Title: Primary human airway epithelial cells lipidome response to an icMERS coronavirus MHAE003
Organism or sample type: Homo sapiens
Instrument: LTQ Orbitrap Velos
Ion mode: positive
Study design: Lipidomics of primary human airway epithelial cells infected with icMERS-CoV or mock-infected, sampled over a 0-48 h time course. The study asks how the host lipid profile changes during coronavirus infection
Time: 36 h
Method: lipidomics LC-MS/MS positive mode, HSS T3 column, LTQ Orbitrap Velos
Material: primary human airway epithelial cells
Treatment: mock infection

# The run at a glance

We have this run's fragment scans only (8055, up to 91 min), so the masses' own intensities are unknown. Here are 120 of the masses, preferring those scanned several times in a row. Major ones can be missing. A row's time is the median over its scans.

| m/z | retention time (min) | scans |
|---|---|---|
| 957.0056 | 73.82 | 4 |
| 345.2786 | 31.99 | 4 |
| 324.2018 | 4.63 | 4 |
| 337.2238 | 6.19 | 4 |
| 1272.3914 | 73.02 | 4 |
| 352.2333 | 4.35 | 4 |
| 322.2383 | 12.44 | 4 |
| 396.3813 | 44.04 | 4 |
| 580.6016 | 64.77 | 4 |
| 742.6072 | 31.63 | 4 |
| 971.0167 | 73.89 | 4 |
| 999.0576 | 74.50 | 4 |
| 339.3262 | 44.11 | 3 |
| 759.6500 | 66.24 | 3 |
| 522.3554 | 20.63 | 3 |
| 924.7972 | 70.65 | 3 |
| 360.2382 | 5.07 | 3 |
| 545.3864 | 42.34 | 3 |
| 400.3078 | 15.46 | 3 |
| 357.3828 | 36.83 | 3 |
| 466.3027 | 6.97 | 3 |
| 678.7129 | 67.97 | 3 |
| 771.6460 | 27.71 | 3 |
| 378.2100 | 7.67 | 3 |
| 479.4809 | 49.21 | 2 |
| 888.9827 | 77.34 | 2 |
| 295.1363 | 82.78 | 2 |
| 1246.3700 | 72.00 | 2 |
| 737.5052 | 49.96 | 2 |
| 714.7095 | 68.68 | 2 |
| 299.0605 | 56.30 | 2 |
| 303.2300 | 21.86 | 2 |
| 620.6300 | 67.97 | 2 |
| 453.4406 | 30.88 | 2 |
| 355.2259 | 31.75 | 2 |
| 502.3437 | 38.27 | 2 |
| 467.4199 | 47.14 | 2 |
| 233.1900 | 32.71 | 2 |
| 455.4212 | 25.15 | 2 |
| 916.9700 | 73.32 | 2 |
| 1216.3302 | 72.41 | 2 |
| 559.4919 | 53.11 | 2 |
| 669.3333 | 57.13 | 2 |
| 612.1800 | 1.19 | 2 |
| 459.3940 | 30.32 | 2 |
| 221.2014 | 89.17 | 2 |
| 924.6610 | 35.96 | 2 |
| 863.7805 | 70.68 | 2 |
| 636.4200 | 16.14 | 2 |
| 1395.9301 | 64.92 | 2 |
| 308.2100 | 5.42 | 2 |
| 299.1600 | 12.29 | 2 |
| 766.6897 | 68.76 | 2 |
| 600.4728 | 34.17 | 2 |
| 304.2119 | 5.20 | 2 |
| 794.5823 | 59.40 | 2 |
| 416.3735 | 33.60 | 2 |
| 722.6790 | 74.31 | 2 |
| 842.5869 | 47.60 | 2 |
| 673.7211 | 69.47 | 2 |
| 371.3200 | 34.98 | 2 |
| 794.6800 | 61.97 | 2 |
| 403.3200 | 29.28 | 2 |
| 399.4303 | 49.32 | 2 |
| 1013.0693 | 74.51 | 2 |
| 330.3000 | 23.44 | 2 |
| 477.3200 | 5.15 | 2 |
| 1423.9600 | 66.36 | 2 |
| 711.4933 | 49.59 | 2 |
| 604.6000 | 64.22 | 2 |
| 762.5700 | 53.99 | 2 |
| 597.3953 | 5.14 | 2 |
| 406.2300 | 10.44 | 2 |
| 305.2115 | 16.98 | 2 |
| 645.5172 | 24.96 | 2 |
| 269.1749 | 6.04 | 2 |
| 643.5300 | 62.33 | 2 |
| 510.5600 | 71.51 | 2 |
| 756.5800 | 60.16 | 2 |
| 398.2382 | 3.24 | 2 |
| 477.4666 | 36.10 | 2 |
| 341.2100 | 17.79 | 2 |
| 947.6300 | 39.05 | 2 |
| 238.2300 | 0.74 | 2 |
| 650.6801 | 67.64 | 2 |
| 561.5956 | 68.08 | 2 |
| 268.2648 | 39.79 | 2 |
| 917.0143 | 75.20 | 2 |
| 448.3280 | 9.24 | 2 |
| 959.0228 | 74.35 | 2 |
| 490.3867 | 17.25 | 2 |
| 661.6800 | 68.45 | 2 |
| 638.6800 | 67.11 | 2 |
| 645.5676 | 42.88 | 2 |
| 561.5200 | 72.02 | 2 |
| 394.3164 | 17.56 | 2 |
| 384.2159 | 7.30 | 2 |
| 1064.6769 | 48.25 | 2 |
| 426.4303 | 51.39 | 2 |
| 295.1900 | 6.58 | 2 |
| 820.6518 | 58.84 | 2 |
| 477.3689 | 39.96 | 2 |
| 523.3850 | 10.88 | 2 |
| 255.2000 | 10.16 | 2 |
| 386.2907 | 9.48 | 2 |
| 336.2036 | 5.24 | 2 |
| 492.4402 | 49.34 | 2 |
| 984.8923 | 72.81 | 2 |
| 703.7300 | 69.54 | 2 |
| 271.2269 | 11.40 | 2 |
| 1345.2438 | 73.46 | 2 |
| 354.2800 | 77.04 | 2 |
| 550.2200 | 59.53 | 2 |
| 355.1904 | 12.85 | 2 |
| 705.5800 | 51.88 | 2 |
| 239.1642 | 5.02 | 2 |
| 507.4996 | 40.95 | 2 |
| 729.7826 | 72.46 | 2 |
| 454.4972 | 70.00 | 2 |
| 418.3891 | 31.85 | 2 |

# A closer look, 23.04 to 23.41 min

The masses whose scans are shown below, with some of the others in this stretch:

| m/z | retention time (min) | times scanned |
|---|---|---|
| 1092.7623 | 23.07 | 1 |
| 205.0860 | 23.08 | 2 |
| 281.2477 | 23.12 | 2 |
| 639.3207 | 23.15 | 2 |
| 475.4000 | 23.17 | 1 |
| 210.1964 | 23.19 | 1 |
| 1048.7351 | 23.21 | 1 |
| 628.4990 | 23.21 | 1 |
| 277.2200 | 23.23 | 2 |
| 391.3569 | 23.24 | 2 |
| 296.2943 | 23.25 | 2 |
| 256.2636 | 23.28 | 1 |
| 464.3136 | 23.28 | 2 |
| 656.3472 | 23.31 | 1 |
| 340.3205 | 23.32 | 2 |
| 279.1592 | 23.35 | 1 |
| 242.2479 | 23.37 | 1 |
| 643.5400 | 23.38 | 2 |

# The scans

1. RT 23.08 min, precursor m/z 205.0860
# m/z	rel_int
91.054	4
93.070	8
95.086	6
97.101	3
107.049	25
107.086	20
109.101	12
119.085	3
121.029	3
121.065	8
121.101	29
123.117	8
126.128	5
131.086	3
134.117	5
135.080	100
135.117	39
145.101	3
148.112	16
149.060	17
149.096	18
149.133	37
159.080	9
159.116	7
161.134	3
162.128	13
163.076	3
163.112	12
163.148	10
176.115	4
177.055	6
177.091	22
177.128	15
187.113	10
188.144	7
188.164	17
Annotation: The ion is C12H13O3+. (p = 0.94).
Fragment ions:
  93.070 C7H9+
  107.049 C7H7O+ (loss of C5H6O2)
  107.086 C8H11+ (loss of C4H2O3)
  121.065 C8H9O+ (loss of C4H4O2)
  121.101 C9H13+ (loss of C3O3)
  135.080 C9H11O+ (loss of C3H2O2)
  149.060 C9H9O2+ (loss of C3H4O)
  149.096 C10H13O+ (loss of C2O2)
  159.080 C11H11O+ (loss of CH2O2)
  177.055 C10H9O3+ (loss of C2H4)
  177.091 C11H13O2+ (loss of CO)

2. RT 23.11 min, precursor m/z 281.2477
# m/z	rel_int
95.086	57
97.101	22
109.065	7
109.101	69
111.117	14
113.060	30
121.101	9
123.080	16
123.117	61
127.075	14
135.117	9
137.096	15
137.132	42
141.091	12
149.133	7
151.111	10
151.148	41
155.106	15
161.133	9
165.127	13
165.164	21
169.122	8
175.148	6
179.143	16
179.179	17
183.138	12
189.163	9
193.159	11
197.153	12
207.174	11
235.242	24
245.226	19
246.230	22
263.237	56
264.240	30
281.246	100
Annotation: The ion is C18H33O2+. (p = 1.00).
Fragment ions:
  95.086 C7H11+
  97.101 C7H13+
  109.065 C7H9O+
  109.101 C8H13+
  111.117 C8H15+
  113.060 C6H9O2+
  121.101 C9H13+
  123.080 C8H11O+
  123.117 C9H15+
  127.075 C7H11O2+
  135.117 C10H15+
  137.096 C9H13O+
  137.132 C10H17+
  141.091 C8H13O2+
  149.133 C11H17+
  151.111 C10H15O+
  151.148 C11H19+
  155.106 C9H15O2+
  165.127 C11H17O+
  165.164 C12H21+
  169.122 C10H17O2+
  179.143 C12H19O+
  179.179 C13H23+
  183.138 C11H19O2+ (loss of C7H14)
  193.159 C13H21O+ (loss of C5H12O)
  197.153 C12H21O2+ (loss of C6H12)
  207.174 C14H23O+ (loss of C4H10O)
  235.242 C17H31+ (loss of CH2O2)
  245.226 C18H29+ (loss of 2 H2O)
  263.237 C18H31O+ (loss of H2O)
  281.246 C18H33O2+ (precursor)

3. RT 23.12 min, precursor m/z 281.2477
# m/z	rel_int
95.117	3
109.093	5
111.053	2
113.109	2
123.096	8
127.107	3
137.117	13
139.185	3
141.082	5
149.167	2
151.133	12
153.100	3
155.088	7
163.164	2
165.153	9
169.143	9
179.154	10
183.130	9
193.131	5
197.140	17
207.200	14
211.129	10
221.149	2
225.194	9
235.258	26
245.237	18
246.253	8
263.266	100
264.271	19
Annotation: The ion is C18H33O2+. A better scan would help confirm this. Some main peaks are unassigned, so the spectrum may be mixed.

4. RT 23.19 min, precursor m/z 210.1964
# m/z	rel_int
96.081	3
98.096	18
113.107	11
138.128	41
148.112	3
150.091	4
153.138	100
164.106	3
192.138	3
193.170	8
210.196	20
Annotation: Likely formula C12H23N3 ([M+H]+, ion C12H24N3+). (p = 0.85).
Fragment ions:
  98.096 C6H12N+
  113.107 C6H13N2+ (loss of C6H11N)
  138.128 C9H16N+ (loss of C3H8N2)
  153.138 C9H17N2+ (loss of C3H7N)
  193.170 C12H21N2+ (loss of NH3)
  210.196 C12H24N3+ (precursor)

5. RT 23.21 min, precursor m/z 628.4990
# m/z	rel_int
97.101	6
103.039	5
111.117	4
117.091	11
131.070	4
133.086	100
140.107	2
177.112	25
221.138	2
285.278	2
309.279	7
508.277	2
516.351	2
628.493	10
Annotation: [M+NH4]+ of C32H66O10; a weak lead is CCCCCCCCCCCCCCOCCOCCOCCOCCOCCOCCOCCOCCOCCO or something close to it. (p = 0.50). Class: Organooxygen compounds.
Fragment ions:
  97.101 C7H13+
  103.039 C4H7O3+
  111.117 C8H15+
  117.091 C6H13O2+
  133.086 C6H13O3+
  177.112 C8H17O4+
  309.279 C20H37O2+
  628.493 C32H70NO10+ (precursor)

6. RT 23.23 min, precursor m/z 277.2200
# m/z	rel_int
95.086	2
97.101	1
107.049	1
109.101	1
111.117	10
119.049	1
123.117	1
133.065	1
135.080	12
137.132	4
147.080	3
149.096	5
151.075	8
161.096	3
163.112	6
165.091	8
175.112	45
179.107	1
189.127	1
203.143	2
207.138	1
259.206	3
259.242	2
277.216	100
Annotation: Unknown.

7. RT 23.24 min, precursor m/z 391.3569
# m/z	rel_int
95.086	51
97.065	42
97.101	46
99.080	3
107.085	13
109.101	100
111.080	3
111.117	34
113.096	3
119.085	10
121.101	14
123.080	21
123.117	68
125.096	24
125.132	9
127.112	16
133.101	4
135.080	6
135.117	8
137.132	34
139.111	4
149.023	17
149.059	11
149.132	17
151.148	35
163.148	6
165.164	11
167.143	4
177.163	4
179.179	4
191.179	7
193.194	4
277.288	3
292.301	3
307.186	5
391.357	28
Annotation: Formula only (level 4): ion C26H47O2+; adduct uncertain.
Fragment ions:
  95.086 C7H11+
  97.065 C6H9O+
  97.101 C7H13+
  107.085 C8H11+
  109.101 C8H13+
  111.117 C8H15+
  119.085 C9H11+
  121.101 C9H13+
  123.080 C8H11O+
  123.117 C9H15+
  125.096 C8H13O+
  125.132 C9H17+
  127.112 C8H15O+
  133.101 C10H13+
  135.080 C9H11O+
  135.117 C10H15+
  137.132 C10H17+
  139.111 C9H15O+
  149.132 C11H17+
  151.148 C11H19+
  163.148 C12H19+
  165.164 C12H21+
  191.179 C14H23+
  193.194 C14H25+
  391.357 C26H47O2+ (precursor)

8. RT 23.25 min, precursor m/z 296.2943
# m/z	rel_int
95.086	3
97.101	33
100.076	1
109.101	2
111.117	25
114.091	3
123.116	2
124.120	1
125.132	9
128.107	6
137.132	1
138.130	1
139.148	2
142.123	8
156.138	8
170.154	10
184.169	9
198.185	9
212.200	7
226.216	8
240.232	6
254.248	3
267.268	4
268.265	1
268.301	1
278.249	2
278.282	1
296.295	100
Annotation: Likely formula C19H37NO ([M+H]+, ion C19H38NO+). (p = 0.96).
Fragment ions:
  95.086 C7H11+
  97.101 C7H13+
  109.101 C8H13+
  111.117 C8H15+
  114.091 C6H12NO+
  123.116 C9H15+
  125.132 C9H17+
  128.107 C7H14NO+
  139.148 C10H19+
  142.123 C8H16NO+
  156.138 C9H18NO+
  170.154 C10H20NO+
  184.169 C11H22NO+
  198.185 C12H24NO+ (loss of C7H14)
  212.200 C13H26NO+ (loss of C6H12)
  226.216 C14H28NO+ (loss of C5H10)
  240.232 C15H30NO+ (loss of C4H8)
  254.248 C16H32NO+ (loss of C3H6)
  267.268 C18H35O+ (loss of CH3N)
  278.282 C19H36N+ (loss of H2O)
  296.295 C19H38NO+ (precursor)

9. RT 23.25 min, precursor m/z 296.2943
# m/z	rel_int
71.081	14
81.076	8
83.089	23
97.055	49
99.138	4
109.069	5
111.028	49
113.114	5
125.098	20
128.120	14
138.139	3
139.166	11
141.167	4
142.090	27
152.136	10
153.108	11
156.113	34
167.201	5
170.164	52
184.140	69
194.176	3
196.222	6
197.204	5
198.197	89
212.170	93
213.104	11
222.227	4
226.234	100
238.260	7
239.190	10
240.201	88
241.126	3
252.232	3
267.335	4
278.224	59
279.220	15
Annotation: Best ion formula, uncertain: C19H38NO+. Some main peaks are unassigned, so the spectrum may be mixed.

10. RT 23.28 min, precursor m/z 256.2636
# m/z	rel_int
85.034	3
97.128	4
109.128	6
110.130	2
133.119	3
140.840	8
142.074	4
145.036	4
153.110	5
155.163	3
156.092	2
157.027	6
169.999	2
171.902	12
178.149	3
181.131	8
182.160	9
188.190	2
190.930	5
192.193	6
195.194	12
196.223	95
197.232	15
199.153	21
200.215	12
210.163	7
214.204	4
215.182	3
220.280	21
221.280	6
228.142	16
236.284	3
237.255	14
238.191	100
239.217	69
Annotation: Best ion formula, uncertain: C16H34NO+. A better scan would help confirm this. Some main peaks are unassigned, so the spectrum may be mixed.

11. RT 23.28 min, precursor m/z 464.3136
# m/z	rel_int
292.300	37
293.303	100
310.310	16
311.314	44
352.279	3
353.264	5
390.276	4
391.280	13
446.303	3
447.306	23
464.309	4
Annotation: The ion is C23H47NO6P+.

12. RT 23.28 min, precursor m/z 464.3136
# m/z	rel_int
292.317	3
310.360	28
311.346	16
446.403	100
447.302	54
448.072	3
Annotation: The ion is C23H47NO6P+. A better scan would help confirm this. Some main peaks are unassigned, so the spectrum may be mixed.

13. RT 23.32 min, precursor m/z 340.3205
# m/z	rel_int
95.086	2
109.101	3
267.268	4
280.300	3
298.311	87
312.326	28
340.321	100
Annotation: The ion is C21H42NO2+. (p = 1.00).
Chance of each structure for C21H41NO2 [M+H]+:
  0.10 N-acetyl-N-methyloctadecanamide, CCCCCCCCCCCCCCCCCC(=O)N(C)C(C)=O
  0.90 something else
Fragment ions:
  267.268 C18H35O+ (loss of C3H7NO)
  298.311 C19H40NO+ (loss of C2H2O)
  312.326 C20H42NO+ (loss of CO)
  340.321 C21H42NO2+ (precursor)

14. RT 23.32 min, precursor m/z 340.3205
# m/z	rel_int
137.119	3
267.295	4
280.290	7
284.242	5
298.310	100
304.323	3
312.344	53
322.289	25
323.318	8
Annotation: Best ion formula, uncertain: C21H42NO2+. (p = 0.83).
Fragment ions:
  298.310 C19H40NO+ (loss of C2H2O)

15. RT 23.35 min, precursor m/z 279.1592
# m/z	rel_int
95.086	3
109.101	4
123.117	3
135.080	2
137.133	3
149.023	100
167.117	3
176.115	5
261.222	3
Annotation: [M+H]+ of C16H22O4; a weak lead is Dibutyl phthalate, CCCCOC(=O)c1ccccc1C(=O)OCCCC or something close to it. (p = 0.50). Class: Benzene and substituted derivatives.
Fragment ions:
  149.023 C8H5O3+

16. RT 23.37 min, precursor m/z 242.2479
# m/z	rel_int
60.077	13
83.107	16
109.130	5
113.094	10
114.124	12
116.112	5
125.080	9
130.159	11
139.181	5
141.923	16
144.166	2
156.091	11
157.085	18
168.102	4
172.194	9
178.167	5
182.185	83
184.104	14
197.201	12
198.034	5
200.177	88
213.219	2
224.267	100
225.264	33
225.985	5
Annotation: Best ion formula, uncertain: C15H32NO+. A better scan would help confirm this. Some main peaks are unassigned, so the spectrum may be mixed.

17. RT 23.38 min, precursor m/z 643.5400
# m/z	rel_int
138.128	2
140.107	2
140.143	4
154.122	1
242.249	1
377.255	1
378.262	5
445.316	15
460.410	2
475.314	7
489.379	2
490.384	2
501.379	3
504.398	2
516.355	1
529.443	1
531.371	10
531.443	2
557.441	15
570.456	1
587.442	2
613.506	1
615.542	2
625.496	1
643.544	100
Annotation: Small ions: 140.143 C9H18N+, 138.128 C9H16N+.

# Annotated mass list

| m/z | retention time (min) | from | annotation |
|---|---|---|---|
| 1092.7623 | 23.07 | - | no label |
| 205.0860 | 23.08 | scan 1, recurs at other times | C12H13O3+ (perhaps background, or a peak's tail) |
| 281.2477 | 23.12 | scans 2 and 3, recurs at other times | C18H33O2+ (perhaps background, or a peak's tail) |
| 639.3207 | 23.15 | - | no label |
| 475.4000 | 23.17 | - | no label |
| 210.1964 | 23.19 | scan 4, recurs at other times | probably C12H23N3 [M+H]+ (perhaps background, or a peak's tail) |
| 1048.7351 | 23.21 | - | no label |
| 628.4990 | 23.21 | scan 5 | tentatively CCCCCCCCCCCCCCOCCOCCOCCOCCOCCOCCOCCOCCOCCO or an isomer, C32H66O10 [M+NH4]+, usually a lab contaminant |
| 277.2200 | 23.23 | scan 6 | no label |
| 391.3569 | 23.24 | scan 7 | C26H47O2+ |
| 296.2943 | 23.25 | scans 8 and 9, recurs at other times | probably C19H37NO [M+H]+ (perhaps background, or a peak's tail) |
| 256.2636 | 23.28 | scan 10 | tentatively C16H34NO+ (the spectrum may be mixed) |
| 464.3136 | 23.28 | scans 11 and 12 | probably C23H47NO6P+ |
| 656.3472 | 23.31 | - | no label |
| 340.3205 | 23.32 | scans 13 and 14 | C21H42NO2+ |
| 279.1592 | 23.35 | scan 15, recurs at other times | tentatively Dibutyl phthalate or an isomer, C16H22O4 [M+H]+, usually a lab contaminant (perhaps background, or a peak's tail) |
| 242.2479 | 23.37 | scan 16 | tentatively C15H32NO+ (the spectrum may be mixed) |
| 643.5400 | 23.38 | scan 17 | no label |